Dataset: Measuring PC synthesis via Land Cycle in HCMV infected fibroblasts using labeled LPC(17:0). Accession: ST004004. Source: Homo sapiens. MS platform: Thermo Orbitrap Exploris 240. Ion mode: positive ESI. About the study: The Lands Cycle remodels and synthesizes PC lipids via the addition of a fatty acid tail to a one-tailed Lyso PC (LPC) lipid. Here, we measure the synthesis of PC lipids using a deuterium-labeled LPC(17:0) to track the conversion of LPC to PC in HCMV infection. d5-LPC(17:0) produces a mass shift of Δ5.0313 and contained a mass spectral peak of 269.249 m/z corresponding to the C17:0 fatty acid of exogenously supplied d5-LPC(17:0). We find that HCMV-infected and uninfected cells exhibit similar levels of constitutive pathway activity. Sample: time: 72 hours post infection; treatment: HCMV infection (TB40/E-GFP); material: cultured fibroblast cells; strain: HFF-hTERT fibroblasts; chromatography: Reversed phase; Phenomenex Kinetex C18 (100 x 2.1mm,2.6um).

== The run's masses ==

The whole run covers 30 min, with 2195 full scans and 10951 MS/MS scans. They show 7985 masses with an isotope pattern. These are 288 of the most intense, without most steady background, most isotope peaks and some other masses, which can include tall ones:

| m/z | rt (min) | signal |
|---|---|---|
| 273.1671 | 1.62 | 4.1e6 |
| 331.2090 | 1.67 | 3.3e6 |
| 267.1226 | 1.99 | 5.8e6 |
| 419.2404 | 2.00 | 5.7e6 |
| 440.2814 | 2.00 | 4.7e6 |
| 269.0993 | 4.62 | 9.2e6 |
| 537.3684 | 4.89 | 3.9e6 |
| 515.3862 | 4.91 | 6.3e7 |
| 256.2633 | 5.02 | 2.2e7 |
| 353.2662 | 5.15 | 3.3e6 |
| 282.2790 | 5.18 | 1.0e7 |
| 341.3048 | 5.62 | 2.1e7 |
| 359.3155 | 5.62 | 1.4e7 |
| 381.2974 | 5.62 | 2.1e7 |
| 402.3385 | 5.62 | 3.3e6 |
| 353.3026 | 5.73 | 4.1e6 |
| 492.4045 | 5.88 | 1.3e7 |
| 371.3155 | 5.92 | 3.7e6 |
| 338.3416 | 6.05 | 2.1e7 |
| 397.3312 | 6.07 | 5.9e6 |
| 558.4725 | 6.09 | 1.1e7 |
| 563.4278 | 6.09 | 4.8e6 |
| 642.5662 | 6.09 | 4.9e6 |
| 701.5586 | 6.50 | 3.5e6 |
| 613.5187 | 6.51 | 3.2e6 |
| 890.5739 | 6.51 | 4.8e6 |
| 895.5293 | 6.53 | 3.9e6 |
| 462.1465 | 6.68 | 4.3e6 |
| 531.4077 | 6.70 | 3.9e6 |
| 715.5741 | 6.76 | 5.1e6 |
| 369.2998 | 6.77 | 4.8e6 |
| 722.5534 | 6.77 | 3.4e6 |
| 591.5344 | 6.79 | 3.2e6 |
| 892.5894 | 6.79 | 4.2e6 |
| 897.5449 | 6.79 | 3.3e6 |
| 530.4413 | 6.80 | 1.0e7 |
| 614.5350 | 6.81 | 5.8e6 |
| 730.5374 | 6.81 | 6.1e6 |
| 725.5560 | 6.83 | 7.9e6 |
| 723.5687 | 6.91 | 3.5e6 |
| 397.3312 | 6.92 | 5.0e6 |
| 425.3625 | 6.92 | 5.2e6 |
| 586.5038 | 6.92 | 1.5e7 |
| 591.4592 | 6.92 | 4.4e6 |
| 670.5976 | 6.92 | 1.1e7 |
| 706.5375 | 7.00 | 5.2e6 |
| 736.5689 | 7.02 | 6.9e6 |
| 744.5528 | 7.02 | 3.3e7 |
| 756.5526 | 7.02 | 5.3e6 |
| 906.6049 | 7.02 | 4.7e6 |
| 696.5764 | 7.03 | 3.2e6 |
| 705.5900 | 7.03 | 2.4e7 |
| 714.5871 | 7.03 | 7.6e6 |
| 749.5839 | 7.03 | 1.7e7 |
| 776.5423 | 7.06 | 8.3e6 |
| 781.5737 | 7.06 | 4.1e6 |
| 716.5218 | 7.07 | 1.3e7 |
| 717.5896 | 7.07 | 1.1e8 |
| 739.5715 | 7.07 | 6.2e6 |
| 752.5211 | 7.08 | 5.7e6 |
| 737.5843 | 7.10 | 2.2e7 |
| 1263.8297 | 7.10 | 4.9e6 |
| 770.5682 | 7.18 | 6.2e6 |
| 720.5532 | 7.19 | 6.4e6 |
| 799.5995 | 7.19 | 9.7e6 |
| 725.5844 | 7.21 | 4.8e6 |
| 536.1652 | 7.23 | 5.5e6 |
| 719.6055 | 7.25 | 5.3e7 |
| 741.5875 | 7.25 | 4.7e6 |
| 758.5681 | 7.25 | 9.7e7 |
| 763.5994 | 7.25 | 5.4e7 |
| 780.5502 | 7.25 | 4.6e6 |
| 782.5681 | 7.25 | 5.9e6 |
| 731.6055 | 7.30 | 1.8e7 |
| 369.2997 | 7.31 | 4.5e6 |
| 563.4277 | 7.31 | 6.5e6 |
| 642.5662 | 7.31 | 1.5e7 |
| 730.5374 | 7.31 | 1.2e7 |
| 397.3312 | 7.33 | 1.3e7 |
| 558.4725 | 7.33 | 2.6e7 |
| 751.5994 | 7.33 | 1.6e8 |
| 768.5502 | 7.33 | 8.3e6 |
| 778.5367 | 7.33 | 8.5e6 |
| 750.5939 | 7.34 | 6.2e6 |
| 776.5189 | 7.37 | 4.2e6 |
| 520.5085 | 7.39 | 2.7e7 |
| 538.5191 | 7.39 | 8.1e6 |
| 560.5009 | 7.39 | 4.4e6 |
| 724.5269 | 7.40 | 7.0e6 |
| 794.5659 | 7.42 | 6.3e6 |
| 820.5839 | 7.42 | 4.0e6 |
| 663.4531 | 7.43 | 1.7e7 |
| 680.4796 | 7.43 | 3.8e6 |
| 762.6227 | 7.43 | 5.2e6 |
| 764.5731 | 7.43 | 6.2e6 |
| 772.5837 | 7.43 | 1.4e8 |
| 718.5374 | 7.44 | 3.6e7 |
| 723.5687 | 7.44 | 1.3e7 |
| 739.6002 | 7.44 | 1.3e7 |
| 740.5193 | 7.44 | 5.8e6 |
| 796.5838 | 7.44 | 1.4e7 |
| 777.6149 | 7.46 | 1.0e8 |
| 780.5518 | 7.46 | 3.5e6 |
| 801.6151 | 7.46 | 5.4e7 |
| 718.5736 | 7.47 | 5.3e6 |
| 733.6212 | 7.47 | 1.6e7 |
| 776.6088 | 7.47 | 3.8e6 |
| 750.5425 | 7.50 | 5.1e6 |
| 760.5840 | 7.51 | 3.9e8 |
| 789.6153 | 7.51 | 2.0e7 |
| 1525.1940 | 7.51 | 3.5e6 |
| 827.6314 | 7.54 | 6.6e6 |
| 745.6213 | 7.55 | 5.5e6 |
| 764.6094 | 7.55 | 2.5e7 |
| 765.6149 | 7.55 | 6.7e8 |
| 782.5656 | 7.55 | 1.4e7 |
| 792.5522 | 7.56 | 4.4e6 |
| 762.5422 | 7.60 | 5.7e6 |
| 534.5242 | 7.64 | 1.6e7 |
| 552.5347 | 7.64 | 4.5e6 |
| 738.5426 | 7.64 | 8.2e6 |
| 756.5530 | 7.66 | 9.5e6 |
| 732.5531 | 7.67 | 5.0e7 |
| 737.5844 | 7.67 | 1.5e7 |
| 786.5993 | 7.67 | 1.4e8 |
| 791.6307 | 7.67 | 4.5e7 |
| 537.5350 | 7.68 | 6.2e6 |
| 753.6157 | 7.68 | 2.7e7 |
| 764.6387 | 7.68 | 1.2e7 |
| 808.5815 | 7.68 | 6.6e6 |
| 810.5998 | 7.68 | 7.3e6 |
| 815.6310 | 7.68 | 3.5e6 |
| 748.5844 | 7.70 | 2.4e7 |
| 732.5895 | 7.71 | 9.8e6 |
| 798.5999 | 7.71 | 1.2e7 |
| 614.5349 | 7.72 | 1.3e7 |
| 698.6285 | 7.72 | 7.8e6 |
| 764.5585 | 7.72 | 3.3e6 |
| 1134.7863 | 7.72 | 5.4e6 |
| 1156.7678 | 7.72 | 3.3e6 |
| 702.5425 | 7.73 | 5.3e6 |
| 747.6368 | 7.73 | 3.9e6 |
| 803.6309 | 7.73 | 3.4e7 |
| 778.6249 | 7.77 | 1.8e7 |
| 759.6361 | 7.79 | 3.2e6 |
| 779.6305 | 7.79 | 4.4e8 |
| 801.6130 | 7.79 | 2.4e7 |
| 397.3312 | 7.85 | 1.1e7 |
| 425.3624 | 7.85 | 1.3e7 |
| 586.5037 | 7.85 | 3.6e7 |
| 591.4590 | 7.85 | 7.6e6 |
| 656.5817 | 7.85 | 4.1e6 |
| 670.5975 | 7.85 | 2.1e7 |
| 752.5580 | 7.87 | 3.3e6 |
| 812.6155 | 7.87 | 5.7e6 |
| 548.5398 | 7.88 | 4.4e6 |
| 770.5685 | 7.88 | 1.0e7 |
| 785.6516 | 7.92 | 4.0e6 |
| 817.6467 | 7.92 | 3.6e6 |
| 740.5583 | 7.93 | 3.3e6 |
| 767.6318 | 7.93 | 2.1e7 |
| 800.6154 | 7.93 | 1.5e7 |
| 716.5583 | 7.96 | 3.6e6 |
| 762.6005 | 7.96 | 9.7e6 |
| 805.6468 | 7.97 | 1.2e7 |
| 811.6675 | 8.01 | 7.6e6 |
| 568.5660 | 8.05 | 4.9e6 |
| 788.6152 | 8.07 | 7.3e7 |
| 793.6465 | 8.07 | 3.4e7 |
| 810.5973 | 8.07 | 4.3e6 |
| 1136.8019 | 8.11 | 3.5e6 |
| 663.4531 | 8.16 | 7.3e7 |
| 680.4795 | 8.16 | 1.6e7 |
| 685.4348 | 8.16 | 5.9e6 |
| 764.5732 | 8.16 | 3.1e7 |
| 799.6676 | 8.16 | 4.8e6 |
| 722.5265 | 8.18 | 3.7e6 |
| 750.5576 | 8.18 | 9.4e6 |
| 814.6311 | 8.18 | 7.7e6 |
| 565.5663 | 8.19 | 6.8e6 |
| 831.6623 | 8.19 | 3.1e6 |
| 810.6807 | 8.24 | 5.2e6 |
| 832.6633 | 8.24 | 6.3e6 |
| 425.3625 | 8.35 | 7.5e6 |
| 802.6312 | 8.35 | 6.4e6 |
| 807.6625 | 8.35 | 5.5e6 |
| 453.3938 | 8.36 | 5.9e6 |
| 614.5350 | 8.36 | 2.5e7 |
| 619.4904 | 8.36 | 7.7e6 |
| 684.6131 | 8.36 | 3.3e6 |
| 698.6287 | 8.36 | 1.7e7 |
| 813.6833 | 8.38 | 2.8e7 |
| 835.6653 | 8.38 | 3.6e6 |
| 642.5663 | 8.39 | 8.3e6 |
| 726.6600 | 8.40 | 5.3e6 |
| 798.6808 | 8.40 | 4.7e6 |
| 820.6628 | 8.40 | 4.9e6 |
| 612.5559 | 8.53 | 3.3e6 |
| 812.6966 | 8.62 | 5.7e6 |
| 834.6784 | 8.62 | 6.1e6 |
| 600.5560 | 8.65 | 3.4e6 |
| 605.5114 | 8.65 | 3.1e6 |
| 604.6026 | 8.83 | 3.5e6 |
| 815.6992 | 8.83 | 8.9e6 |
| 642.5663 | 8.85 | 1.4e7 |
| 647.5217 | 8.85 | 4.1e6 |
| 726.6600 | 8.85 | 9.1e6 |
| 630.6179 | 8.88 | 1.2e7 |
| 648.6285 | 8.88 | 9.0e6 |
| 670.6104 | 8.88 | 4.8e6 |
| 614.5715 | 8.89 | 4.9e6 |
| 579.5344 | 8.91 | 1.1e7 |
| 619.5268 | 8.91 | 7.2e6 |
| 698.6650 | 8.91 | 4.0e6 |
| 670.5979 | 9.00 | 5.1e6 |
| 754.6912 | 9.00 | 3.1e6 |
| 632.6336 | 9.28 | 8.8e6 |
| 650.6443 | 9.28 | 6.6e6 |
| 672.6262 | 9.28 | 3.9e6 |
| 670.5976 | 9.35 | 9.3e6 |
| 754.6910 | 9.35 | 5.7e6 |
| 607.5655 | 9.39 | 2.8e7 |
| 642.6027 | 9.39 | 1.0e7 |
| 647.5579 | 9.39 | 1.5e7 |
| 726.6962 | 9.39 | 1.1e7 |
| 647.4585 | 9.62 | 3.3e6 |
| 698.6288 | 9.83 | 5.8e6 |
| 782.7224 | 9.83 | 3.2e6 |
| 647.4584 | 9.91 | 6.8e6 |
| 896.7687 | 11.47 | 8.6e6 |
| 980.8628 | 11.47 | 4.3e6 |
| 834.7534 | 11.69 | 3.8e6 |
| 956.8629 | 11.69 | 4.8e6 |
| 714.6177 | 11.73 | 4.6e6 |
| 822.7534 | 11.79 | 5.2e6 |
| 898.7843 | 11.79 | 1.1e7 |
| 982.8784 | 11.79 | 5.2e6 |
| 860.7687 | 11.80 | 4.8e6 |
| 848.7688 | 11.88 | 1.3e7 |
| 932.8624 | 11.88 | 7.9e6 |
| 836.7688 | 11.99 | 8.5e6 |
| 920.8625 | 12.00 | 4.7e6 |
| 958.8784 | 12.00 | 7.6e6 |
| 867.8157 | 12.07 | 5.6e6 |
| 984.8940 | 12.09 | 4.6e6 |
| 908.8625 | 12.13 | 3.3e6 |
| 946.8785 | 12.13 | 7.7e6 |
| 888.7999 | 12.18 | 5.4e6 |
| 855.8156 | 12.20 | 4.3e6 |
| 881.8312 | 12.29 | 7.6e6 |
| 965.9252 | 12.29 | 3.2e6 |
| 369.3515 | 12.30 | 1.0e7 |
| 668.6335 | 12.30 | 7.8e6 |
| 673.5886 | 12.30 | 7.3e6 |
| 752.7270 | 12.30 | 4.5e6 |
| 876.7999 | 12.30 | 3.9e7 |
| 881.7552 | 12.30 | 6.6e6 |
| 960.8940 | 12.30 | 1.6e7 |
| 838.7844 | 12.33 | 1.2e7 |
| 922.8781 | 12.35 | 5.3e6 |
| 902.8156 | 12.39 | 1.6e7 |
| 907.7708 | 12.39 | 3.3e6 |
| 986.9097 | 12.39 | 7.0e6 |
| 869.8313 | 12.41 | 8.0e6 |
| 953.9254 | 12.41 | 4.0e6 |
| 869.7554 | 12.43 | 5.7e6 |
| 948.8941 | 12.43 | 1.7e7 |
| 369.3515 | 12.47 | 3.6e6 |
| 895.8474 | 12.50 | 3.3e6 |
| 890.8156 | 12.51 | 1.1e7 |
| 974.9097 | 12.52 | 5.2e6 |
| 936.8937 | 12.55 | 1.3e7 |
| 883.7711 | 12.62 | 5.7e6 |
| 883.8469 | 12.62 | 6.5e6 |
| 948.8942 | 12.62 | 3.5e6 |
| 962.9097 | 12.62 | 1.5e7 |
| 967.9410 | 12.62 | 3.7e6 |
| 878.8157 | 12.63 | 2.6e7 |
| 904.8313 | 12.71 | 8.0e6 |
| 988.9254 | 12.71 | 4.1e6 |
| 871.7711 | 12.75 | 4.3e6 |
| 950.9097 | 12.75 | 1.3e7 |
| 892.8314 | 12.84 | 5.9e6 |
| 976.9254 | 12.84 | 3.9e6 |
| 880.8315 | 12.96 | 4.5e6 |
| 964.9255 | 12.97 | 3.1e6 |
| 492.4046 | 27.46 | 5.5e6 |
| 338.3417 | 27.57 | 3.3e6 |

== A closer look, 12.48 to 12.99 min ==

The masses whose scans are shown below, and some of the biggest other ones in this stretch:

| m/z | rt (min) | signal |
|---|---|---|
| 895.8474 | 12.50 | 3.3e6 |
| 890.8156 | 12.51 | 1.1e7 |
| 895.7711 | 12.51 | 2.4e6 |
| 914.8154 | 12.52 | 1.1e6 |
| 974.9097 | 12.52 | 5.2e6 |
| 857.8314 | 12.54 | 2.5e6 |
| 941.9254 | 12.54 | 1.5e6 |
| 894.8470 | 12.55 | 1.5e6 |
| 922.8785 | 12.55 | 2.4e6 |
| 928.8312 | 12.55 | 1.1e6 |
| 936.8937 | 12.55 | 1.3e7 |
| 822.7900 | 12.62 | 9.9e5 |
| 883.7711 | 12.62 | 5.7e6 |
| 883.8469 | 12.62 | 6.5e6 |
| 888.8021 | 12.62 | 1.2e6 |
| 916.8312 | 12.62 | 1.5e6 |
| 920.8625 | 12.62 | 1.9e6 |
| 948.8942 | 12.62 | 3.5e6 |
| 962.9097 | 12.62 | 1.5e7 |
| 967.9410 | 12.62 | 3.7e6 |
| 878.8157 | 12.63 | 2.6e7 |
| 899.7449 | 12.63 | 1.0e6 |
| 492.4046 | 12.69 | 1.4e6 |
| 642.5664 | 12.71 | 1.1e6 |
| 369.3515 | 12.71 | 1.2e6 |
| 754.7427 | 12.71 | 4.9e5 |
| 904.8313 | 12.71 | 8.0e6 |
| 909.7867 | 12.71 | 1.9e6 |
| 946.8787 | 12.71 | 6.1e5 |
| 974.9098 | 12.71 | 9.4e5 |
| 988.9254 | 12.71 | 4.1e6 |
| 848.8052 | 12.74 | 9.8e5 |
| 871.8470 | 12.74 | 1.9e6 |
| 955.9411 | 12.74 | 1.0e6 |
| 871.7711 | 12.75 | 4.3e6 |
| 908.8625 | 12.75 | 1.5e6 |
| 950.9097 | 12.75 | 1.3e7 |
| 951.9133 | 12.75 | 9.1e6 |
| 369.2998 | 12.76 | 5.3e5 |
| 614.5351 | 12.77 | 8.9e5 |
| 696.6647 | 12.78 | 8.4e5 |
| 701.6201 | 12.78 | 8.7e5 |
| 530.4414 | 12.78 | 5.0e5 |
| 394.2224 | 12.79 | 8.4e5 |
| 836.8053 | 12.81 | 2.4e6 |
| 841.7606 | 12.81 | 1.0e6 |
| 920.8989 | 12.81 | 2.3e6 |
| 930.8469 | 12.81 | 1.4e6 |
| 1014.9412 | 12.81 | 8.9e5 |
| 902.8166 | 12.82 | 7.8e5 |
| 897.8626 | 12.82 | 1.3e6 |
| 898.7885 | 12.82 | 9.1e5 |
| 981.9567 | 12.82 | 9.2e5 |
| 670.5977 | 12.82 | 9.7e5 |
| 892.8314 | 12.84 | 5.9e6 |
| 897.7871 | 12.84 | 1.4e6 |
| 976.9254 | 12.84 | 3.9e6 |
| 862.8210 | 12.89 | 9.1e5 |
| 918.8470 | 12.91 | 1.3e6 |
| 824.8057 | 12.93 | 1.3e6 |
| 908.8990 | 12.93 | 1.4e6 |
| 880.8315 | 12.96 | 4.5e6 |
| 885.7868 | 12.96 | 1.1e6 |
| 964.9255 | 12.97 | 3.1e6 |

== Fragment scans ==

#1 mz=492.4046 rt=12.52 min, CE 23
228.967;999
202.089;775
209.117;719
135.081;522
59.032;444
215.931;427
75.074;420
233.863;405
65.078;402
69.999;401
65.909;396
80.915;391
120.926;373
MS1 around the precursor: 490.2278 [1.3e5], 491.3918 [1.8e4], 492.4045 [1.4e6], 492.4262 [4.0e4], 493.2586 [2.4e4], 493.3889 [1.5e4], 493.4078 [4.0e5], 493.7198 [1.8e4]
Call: Tentative composition C30H54NO4+. This scan alone may not settle the call. Some main peaks are unassigned, so the spectrum may be mixed.

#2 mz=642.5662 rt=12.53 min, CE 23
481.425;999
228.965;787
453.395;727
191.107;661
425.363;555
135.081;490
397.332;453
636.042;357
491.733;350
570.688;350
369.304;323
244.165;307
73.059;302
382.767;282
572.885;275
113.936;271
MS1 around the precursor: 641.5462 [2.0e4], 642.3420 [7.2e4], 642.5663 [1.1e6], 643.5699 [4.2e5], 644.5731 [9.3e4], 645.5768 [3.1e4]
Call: Tentative composition C38H76NO6+.

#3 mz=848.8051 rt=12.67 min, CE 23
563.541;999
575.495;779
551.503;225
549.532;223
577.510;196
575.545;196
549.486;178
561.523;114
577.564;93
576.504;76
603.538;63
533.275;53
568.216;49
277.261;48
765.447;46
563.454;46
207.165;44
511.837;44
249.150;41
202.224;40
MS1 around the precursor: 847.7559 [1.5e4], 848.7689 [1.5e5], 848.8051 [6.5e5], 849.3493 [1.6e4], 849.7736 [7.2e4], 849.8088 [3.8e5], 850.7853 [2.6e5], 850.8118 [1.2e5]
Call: Tentative composition C54H106NO5+.
Fragment ions: 563.541 = C37H71O3+ | 561.523 = C37H69O3+ | 551.503 = C35H67O4+ | 549.486 = C35H65O4+

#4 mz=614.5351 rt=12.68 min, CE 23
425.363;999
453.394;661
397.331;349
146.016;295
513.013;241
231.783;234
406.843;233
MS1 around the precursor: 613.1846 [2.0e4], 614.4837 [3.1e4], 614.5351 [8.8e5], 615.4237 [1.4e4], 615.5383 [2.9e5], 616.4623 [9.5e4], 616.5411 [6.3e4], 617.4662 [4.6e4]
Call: Ion C36H72NO6+, likely [M+NH4]+ of C36H68O6; structure open. Class: Glycerolipids.
Fragment ions: 453.394 = C28H53O4+ | 425.363 = C26H49O4+ | 397.331 = C24H45O4+

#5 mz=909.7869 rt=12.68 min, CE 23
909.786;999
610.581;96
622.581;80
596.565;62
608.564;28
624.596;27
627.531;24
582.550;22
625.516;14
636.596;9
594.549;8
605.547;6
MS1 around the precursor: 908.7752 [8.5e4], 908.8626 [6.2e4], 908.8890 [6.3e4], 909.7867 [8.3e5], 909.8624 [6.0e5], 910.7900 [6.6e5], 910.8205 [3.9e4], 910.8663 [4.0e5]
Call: Tentative composition C57H106NaO6+.

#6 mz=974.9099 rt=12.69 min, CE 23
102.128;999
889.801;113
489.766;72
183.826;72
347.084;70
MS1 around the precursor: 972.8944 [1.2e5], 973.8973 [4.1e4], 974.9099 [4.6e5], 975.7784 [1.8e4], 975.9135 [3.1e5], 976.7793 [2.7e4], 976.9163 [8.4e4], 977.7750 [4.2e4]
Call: The ion is C62H120NO6+. Class: Glycerolipids.

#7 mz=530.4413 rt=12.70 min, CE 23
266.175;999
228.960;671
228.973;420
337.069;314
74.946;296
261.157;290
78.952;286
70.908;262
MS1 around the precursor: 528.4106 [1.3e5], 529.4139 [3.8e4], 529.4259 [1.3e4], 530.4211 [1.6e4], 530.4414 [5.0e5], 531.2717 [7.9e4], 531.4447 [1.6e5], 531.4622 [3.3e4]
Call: The ion is C30H60NO6+. This scan alone may not settle the call. Some main peaks are unassigned, so the spectrum may be mixed.

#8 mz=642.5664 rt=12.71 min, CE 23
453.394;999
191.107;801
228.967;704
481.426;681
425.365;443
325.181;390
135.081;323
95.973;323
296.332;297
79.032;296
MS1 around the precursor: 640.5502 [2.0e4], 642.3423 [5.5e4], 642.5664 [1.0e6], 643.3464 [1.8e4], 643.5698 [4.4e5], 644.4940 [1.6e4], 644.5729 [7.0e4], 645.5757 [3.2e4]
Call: The ion is C38H76NO6+. Class: Glycerolipids.
Fragment ions: 481.426 = C30H57O4+ | 453.394 = C28H53O4+ | 296.332 = C20H42N+ | 191.107 = C12H15O2+ | 135.081 = C9H11O+

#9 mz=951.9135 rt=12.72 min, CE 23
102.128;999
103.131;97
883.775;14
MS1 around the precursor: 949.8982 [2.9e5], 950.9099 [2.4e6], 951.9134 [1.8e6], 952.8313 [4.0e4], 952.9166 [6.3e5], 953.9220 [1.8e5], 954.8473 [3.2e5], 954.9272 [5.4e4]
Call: Tentative composition C60H120NO6+. The selected precursor is its M+1 isotope peak.

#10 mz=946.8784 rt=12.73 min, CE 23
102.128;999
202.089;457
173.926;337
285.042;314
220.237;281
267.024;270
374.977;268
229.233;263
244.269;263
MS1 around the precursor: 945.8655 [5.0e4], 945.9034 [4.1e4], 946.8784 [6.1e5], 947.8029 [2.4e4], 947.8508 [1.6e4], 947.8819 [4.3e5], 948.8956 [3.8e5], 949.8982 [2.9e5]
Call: Tentative composition C60H116NO6+.

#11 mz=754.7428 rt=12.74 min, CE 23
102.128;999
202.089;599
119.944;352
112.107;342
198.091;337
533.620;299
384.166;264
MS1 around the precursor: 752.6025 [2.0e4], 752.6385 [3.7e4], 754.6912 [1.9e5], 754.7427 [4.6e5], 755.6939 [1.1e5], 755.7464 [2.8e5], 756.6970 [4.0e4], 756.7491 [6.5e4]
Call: Tentative composition C51H96NO2+.

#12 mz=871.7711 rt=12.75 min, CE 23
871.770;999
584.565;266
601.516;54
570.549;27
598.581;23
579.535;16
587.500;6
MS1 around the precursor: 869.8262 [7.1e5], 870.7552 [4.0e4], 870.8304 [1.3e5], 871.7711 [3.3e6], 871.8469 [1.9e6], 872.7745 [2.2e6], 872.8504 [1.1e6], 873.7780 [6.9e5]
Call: The ion is C54H104NaO6+.

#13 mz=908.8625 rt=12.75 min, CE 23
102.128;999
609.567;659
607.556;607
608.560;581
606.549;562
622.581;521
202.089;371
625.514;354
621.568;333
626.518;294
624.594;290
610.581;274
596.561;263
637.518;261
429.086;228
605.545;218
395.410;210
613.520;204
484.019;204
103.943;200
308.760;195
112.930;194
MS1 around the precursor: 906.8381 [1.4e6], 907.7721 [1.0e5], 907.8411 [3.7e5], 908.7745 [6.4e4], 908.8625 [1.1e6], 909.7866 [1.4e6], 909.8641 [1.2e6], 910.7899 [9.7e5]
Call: The ion is C57H114NO6+.

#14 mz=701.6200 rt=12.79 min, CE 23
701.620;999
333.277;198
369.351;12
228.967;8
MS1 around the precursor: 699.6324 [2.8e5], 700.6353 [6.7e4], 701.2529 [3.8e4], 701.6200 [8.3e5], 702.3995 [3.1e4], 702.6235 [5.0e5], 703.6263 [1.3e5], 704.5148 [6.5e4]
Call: A weak lead: CE 20:1, C47H82O2, [M+Na]+. Another ion of the same compound would help confirm this.
Fragment ions: 701.620 = precursor | 369.351 = C27H45+ | 333.277 = C20H38NaO2+

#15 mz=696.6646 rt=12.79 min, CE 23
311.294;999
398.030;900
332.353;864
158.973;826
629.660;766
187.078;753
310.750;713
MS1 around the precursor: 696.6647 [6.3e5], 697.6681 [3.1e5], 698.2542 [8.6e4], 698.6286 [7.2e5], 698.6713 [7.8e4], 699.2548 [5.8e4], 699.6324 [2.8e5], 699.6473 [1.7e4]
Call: Comes out with scan 14, and the two masses fit one molecule, C47H82O2, as [M+Na]+ there and [M+NH4]+ here. So this ion is probably C47H86NO2+.

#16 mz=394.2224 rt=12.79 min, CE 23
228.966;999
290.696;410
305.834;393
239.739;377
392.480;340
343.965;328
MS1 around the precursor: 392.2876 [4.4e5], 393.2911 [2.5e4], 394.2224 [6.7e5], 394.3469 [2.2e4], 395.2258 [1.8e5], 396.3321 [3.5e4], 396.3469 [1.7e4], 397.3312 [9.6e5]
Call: Tentative composition C21H32NO6+. This scan alone may not settle the call.

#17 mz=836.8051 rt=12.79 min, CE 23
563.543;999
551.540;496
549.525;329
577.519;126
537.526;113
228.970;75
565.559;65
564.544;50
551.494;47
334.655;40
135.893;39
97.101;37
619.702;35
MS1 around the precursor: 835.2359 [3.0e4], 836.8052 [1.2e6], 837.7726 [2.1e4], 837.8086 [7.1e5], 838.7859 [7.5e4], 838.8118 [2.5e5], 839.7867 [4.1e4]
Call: Tentative composition C53H106NO5+. This scan alone may not settle the call.

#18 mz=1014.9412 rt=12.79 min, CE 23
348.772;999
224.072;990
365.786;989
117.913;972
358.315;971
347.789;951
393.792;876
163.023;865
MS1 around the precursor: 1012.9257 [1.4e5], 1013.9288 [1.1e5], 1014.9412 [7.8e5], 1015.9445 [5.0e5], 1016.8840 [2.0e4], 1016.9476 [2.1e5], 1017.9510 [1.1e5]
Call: Tentative composition C65H124NO6+. Some main peaks are unassigned, so the spectrum may be mixed.

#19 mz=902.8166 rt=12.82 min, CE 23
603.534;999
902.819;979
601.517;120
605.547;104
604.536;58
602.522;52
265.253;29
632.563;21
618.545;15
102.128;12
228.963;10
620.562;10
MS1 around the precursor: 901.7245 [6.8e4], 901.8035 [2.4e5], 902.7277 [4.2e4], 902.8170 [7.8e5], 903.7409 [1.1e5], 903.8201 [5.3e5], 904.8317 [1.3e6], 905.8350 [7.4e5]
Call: triacylglycerol; TG 54:3; C57H104O6; [M+NH4]+.
Fragment ions: 902.819 = precursor | 603.534 = C39H71O4+ | 601.517 = C39H69O4+

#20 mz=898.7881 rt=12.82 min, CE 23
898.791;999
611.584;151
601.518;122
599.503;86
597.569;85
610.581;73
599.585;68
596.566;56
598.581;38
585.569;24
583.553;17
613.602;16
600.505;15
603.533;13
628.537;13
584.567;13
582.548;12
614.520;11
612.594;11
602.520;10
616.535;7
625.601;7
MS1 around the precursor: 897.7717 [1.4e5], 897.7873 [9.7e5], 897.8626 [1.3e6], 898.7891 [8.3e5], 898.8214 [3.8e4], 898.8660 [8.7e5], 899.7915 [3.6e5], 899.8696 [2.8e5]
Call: The ion is C57H104NO6+. Class: Glycerolipids. This scan alone may not settle the call. The spectrum may be mixed.
Fragment ions: 898.791 = precursor | 612.594 = C38H78NO4+ | 603.533 = C39H71O4+ | 601.518 = C39H69O4+ | 599.503 = C39H67O4+

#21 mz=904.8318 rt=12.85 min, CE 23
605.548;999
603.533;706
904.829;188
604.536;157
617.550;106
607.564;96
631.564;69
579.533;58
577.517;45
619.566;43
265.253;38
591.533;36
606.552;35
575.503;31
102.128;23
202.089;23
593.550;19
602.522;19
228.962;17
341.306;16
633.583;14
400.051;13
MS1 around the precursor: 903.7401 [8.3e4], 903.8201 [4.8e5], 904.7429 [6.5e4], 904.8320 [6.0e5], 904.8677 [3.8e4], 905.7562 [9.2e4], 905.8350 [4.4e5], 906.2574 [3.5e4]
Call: [M+NH4]+ of TG 54:2, C57H106O6 (rule-based lipid annotation).
Fragment ions: 904.829 = precursor | 619.566 = C40H75O4+ | 617.550 = C40H73O4+ | 607.564 = C39H75O4+ | 605.548 = C39H73O4+ | 603.533 = C39H71O4+ | 579.533 = C37H71O4+ | 577.517 = C37H69O4+

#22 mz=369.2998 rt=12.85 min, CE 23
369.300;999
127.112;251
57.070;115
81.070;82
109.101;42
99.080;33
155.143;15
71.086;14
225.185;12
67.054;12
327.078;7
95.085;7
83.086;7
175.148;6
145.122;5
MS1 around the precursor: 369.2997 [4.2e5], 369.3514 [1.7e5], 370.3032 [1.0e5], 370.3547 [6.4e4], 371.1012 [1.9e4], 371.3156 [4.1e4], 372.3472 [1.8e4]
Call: The ion is C22H41O4+. Class: Fatty Acyls. Possibly formed in the source.
Fragment ions: 369.300 = precursor | 225.185 = C14H25O2+ | 155.143 = C10H19O+ | 127.112 = C8H15O+ | 109.101 = C8H13+ | 99.080 = C6H11O+ | 81.070 = C6H9+ | 71.086 = C5H11+ | 67.054 = C5H7+ | 57.070 = C4H9+

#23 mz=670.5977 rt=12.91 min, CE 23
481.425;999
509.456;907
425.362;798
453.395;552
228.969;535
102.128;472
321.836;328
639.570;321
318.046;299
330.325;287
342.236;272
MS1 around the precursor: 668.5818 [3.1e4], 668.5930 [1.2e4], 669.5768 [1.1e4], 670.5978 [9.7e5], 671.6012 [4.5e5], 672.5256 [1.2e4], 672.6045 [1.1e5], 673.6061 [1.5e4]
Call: The ion is C40H80NO6+. Class: Glycerolipids.
Fragment ions: 509.456 = C32H61O4+ | 481.425 = C30H57O4+ | 453.395 = C28H53O4+ | 425.362 = C26H49O4+

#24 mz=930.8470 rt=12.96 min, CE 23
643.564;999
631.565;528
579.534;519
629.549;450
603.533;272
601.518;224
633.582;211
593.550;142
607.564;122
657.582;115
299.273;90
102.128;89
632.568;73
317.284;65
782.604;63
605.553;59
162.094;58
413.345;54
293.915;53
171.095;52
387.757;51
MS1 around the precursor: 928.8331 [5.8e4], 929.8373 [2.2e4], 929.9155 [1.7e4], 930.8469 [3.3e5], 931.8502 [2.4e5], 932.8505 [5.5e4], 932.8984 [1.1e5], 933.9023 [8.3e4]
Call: triacylglycerol; TG 56:3; C59H108O6; [M+NH4]+. Only the total of carbons and double bonds is known.
Fragment ions: 657.582 = C43H77O4+ | 633.582 = C41H77O4+ | 631.565 = C41H75O4+ | 629.549 = C41H73O4+ | 607.564 = C39H75O4+ | 601.518 = C39H69O4+ | 593.550 = C38H73O4+ | 579.534 = C37H71O4+ | 317.284 = C22H37O+ | 299.273 = C22H35+ | 102.128 = C6H16N+

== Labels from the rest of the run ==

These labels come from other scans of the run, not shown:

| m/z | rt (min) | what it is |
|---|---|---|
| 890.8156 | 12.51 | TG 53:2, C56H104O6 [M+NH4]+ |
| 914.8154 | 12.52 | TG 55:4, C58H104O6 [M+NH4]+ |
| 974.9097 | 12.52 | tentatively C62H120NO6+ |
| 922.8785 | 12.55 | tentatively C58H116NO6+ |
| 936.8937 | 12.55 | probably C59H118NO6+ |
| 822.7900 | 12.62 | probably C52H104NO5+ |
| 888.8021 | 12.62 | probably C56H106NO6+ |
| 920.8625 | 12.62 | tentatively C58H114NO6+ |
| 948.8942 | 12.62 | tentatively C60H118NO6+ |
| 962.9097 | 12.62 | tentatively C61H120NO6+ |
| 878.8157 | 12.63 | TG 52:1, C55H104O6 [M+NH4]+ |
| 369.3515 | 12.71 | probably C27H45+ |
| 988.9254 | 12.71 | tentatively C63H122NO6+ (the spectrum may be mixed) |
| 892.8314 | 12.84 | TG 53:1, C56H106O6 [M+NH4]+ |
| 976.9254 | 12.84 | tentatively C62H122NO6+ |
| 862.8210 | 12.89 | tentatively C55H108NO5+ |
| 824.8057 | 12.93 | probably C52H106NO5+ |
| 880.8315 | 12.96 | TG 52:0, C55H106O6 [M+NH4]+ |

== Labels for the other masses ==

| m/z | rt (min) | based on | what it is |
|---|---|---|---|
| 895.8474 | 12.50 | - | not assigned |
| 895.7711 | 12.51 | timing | probably [M+Na]+ of the molecule that gives 890.8156 (TG 53:2) |
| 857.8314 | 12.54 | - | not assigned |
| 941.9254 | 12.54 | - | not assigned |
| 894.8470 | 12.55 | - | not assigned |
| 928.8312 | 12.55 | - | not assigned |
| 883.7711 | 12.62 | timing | probably [M+Na]+ of the molecule that gives 878.8157 (TG 52:1) |
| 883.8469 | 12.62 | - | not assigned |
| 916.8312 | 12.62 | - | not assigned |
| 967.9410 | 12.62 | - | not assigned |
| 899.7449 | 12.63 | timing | probably [M+K]+ of the molecule that gives 878.8157 (TG 52:1) |
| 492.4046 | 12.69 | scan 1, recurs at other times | tentatively C30H54NO4+ (the spectrum may be mixed) (perhaps background, or a peak's tail) |
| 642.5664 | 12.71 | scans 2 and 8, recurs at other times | tentatively C38H76NO6+ (perhaps background, or a peak's tail) |
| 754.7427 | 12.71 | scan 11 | tentatively C51H96NO2+ |
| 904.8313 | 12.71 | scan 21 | TG 54:2, C57H106O6 [M+NH4]+ |
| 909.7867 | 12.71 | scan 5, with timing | probably [M+Na]+ of the molecule that gives 904.8313 (TG 54:2) |
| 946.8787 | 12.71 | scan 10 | tentatively C60H116NO6+ |
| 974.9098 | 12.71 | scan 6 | C62H120NO6+ |
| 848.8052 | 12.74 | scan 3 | tentatively C54H106NO5+ |
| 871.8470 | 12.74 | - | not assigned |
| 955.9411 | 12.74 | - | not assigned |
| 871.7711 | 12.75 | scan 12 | probably C54H104NaO6+ |
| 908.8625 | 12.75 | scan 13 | probably C57H114NO6+ |
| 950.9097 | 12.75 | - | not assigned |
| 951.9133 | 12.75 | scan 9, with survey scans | probably an isotope peak of 950.9097 |
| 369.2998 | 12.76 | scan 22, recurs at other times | C22H41O4+ (perhaps background, or a peak's tail) |
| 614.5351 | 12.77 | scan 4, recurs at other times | probably C36H68O6 [M+NH4]+ (perhaps background, or a peak's tail) |
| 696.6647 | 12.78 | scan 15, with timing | probably [M+NH4]+ of the molecule that gives 701.6201 (tentatively CE 20:1) |
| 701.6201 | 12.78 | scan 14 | tentatively CE 20:1, C47H82O2 [M+Na]+ |
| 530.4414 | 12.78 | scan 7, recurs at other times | probably C30H60NO6+ (the spectrum may be mixed) (perhaps background, or a peak's tail) |
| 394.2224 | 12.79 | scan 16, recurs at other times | tentatively C21H32NO6+ (perhaps background, or a peak's tail) |
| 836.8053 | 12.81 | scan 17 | tentatively C53H106NO5+ |
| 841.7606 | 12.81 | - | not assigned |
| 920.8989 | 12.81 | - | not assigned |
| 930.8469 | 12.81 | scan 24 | TG 56:3, C59H108O6 [M+NH4]+ |
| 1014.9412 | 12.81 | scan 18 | tentatively C65H124NO6+ (the spectrum may be mixed) |
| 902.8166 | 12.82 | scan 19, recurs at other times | TG 54:3, C57H104O6 [M+NH4]+ (perhaps background, or a peak's tail) |
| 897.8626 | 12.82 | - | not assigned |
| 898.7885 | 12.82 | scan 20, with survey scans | probably an isotope peak of 897.7871, and not the ion that its scan alone suggests |
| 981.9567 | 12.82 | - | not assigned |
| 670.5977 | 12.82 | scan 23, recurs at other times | C40H80NO6+ (perhaps background, or a peak's tail) |
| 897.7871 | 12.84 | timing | probably [M+Na]+ of the molecule that gives 892.8314 (TG 53:1) |
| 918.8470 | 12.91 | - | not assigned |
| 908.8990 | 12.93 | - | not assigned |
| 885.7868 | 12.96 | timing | probably [M+Na]+ of the molecule that gives 880.8315 (TG 52:0) |
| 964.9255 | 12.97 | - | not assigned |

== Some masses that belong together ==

- At 12.51 min, 2 masses probably come from one molecule, TG 53:2 (C56H104O6): 890.8156 [M+NH4]+ and 895.7711 [M+Na]+.
- At 12.63 min, 3 masses probably come from one molecule, TG 52:1 (C55H104O6): 878.8157 [M+NH4]+, 883.7711 [M+Na]+ and 899.7449 [M+K]+.
- At 12.71 min, 2 masses probably come from one molecule, TG 54:2 (C57H106O6): 904.8313 [M+NH4]+ and 909.7867 [M+Na]+.
- At 12.78 min, 2 masses probably come from one molecule, tentatively CE 20:1 (C47H82O2): 701.6201 [M+Na]+ and 696.6647 [M+NH4]+.
- At 12.84 min, 2 masses probably come from one molecule, TG 53:1 (C56H106O6): 892.8314 [M+NH4]+ and 897.7871 [M+Na]+.
- At 12.96 min, 2 masses probably come from one molecule, TG 52:0 (C55H106O6): 880.8315 [M+NH4]+ and 885.7868 [M+Na]+.